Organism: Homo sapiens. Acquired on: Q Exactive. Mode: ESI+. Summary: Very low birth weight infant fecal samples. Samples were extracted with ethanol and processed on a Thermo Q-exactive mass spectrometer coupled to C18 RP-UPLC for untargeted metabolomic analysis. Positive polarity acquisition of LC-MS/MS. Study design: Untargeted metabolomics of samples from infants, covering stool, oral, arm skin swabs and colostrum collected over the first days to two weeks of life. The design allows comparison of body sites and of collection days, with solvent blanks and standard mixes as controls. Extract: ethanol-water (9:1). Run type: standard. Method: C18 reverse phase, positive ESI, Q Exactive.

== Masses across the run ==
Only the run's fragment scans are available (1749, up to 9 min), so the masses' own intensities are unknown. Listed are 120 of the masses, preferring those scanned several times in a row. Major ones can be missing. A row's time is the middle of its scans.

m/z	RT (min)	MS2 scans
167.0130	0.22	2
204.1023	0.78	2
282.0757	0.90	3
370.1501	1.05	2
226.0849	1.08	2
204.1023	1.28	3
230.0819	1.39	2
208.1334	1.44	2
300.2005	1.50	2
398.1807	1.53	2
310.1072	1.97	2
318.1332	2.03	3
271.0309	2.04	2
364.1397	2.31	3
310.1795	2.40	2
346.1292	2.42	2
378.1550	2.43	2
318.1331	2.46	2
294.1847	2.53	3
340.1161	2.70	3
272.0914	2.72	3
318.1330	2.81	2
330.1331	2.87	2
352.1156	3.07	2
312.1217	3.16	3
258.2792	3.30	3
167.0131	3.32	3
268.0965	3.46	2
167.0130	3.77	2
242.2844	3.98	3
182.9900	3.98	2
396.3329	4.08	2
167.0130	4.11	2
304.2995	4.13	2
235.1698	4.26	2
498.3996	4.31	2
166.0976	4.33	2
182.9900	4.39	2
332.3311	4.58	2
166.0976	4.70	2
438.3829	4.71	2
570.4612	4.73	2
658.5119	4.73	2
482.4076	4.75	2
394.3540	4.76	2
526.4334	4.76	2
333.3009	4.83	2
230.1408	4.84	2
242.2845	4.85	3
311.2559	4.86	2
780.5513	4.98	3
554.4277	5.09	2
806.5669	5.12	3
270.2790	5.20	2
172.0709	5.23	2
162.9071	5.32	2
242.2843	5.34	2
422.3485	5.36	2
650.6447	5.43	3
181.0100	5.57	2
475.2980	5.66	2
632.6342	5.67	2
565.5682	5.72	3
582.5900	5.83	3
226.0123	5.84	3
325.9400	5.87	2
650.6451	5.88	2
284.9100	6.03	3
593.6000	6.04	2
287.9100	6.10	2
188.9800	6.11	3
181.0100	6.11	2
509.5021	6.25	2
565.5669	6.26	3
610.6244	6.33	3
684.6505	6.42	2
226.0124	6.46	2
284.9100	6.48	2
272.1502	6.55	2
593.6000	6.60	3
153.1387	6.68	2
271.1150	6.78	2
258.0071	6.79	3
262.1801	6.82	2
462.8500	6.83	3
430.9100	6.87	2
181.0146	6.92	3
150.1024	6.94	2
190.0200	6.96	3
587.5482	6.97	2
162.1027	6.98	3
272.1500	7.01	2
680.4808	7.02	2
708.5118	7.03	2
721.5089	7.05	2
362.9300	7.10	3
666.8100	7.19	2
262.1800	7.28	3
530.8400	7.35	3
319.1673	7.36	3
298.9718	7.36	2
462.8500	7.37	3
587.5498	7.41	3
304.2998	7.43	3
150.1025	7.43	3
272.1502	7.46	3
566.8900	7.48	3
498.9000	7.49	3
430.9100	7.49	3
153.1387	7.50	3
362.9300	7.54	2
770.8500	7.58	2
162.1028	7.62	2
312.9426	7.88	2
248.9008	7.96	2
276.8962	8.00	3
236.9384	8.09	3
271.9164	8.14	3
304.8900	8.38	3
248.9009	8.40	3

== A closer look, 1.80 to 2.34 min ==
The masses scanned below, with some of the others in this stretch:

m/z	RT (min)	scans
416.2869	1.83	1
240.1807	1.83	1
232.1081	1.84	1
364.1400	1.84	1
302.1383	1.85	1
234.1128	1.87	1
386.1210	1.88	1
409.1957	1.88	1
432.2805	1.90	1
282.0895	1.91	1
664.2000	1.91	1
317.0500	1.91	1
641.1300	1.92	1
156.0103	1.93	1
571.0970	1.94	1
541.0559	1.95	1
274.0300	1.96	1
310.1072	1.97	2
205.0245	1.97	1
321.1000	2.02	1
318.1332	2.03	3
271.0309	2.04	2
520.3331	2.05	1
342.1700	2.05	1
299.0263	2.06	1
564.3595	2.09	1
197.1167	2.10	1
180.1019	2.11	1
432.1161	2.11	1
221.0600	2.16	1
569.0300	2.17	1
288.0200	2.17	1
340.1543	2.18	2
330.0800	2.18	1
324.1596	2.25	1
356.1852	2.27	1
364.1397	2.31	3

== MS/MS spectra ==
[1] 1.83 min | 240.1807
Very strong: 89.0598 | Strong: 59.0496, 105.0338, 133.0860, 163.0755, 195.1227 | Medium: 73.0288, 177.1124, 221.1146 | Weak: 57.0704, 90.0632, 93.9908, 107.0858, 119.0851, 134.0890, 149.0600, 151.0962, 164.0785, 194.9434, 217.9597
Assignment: Likely formula C10H22O5 ([M+NH4]+, ion C10H26NO5+). Class: Organooxygen compounds.
Chance of each structure for C10H22O5 [M+NH4]+: 0.53 3,6,9,12-Tetraoxatetradecan-1-ol, CCOCCOCCOCCOCCO; 0.47 something else
Peaks: 195.1227 C8H19O5+; 177.1124 C8H17O4+; 89.0598 C4H9O2+; 73.0288 C3H5O2+; 59.0496 C3H7O+

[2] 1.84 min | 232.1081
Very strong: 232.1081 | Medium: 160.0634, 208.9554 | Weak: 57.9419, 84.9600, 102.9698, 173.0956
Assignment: Ion formula probably C12H14N3O2+.

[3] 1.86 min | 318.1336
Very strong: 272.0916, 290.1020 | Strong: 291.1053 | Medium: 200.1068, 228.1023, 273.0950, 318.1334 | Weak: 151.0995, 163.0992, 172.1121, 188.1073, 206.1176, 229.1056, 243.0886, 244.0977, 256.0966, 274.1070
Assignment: Likely formula C17H19NO5 ([M+H]+, ion C17H20NO5+).
Peaks: 318.1334 precursor; 290.1020 C15H16NO5+; 272.0916 C15H14NO4+; 228.1023 C14H14NO2+; 200.1068 C13H14NO+

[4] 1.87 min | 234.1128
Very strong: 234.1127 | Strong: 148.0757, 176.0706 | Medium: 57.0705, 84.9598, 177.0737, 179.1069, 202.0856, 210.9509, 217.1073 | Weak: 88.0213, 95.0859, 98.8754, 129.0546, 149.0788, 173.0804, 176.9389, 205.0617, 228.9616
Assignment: The ion is C13H16NO3+.
Peaks: 234.1127 precursor; 202.0856 C12H12NO2+; 179.1069 C11H15O2+; 176.0706 C10H10NO2+; 148.0757 C9H10NO+; 129.0546 C6H9O3+; 57.0705 C4H9+

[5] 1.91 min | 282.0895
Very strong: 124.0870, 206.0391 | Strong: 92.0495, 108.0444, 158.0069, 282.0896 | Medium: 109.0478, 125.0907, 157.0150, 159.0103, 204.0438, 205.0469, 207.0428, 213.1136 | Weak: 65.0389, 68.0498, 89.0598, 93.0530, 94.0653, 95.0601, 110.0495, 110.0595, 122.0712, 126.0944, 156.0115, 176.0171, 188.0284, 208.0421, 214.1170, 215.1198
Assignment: Small ions: 124.0870 C6H10N3+, 108.0444 C6H6NO+, 92.0495 C6H6N+.

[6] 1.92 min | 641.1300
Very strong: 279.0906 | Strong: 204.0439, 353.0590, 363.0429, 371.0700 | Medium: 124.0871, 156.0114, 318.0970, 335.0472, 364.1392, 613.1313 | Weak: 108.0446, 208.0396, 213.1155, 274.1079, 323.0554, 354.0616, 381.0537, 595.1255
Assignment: Small ions: 124.0871 C6H10N3+. Formula candidates: C27H25N6O11S+ 0.10.

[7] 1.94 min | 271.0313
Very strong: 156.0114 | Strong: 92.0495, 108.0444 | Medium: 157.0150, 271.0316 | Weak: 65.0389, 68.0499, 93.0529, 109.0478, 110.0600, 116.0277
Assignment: [M+H]+, C9H10N4O2S2, Cc1nnc(NS(=O)(=O)c2ccc(N)cc2)s1, sulfamethizole [level 2].
Peaks: 271.0316 precursor; 156.0114 C6H6NO2S+; 116.0277 C3H6N3S+; 110.0600 C6H8NO+; 108.0444 C6H6NO+; 92.0495 C6H6N+; 65.0389 C5H5+

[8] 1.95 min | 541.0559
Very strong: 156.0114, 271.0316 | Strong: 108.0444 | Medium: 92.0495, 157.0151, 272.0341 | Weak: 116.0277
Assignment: Possibly a dimer of the ion at 271.0316. Small ions: 108.0444 C6H6NO+, 92.0495 C6H6N+.

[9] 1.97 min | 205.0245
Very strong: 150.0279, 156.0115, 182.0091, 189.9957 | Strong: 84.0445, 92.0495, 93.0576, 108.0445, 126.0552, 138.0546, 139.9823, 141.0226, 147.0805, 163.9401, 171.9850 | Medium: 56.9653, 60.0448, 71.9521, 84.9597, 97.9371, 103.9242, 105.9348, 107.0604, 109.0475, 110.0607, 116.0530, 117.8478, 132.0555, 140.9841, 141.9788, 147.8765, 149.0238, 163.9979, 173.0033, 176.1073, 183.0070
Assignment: Small ions: 126.0552 C6H8NO2+.

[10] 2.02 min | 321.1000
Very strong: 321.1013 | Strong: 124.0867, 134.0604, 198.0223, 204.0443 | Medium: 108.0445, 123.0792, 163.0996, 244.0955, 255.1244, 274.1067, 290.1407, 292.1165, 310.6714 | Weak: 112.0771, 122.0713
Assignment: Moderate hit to N4-Acetylsulfamethazine, CC(O)=Nc1ccc(S(=O)(=O)Nc2nc(C)cc(C)n2)cc1; C14H16N4O3S as [M+H]+. The formula is firmer than the structure.
Peaks: 321.1013 precursor; 255.1244 C14H15N4O+; 204.0443 C6H10N3O3S+; 198.0223 C8H8NO3S+; 134.0604 C8H8NO+; 124.0867 C6H10N3+; 123.0792 C6H9N3+•; 122.0713 C6H8N3+

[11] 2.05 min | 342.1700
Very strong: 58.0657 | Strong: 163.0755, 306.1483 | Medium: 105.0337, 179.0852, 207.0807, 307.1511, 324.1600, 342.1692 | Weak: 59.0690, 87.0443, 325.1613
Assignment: The ion is C20H24NO4+.
Peaks: 342.1692 precursor; 324.1600 C20H22NO3+; 306.1483 C20H20NO2+; 207.0807 C15H11O+; 179.0852 C14H11+; 163.0755 C10H11O2+; 105.0337 C7H5O+; 58.0657 C3H8N+

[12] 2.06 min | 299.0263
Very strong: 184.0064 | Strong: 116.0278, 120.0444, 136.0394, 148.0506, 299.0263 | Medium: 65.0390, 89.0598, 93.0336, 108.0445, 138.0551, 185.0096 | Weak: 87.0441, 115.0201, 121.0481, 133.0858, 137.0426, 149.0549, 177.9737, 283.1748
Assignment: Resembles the [M+H]+ spectrum of sulfamethizole (Cc1nnc(NS(=O)(=O)c2ccc(N)cc2)s1, m/z 271.0318); the precursor differs by +CO. That gives C10H10N4O3S2 ([M+H]+). The formula is firmer than the structure.
Peaks: 299.0263 precursor; 184.0064 C7H6NO3S+; 177.9737 C3H4N3O2S2+; 148.0506 C7H6N3O+; 138.0551 C7H8NO2+; 136.0394 C7H6NO2+; 120.0444 C7H6NO+; 116.0278 C3H6N3S+; 108.0445 C6H6NO+; 93.0336 C6H5O+; 65.0390 C5H5+

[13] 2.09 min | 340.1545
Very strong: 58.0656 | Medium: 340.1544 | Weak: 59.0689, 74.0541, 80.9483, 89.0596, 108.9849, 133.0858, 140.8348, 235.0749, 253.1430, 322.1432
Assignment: Ion formula probably C20H22NO4+.
Peaks: 340.1544 precursor; 58.0656 C3H8N+

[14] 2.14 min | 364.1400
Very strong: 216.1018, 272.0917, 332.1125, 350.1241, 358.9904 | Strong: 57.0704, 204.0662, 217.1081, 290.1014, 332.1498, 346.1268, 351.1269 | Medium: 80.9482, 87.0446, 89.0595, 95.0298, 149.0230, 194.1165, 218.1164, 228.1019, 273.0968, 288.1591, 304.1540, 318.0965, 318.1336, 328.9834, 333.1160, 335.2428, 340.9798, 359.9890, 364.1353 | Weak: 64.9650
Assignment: Small ions: 89.0595 C4H9O2+, 87.0446 C4H7O2+, 57.0704 C4H9+.

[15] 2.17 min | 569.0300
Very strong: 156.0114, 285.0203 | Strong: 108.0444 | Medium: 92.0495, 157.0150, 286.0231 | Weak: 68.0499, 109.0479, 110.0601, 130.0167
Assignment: Possibly a dimer of the ion at 285.0203. Small ions: 108.0444 C6H6NO+, 92.0495 C6H6N+.

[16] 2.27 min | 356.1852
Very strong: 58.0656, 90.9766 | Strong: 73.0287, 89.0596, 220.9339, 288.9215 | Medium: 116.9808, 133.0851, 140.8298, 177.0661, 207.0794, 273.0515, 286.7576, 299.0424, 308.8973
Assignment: Small ions: 89.0596 C4H9O2+, 73.0287 C3H5O2+, 58.0656 C3H8N+.

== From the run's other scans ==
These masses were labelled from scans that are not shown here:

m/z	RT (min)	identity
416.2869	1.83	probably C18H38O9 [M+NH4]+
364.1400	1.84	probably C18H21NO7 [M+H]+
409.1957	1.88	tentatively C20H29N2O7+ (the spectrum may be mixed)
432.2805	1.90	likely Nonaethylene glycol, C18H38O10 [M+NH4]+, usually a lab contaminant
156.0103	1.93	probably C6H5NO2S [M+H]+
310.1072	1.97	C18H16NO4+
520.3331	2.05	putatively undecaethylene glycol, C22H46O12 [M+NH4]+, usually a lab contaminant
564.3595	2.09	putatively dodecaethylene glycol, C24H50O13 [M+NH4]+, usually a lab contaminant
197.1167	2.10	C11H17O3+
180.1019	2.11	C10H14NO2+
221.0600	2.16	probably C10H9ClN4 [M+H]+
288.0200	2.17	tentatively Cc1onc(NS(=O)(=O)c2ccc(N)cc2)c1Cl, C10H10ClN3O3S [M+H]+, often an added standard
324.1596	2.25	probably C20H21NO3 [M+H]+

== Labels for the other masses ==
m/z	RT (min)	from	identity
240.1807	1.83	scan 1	probably C10H22O5 [M+NH4]+
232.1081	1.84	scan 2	tentatively C12H14N3O2+
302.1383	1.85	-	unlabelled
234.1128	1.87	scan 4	C13H16NO3+
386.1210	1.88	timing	probably [M+Na]+ of the molecule that gives 364.1400 (C18H21NO7)
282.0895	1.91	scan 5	unlabelled
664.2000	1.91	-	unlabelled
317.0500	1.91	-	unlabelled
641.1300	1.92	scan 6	unlabelled
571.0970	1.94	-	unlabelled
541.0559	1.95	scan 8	unlabelled
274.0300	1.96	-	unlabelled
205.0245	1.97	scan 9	unlabelled
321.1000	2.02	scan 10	tentatively N4-Acetylsulfamethazine or an isomer, C14H16N4O3S [M+H]+
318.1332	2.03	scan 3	probably C17H19NO5 [M+H]+
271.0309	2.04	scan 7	putatively sulfamethizole, C9H10N4O2S2 [M+H]+, often an added standard
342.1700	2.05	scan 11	C20H24NO4+
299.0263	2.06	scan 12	probably C10H10N4O3S2 [M+H]+
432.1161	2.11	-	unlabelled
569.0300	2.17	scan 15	unlabelled
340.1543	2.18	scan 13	tentatively C20H22NO4+
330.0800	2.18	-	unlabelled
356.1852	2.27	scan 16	unlabelled
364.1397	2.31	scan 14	unlabelled

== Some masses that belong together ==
- At 1.84 min, 2 masses probably come from one molecule, C18H21NO7: 364.1400 [M+H]+ and 386.1210 [M+Na]+.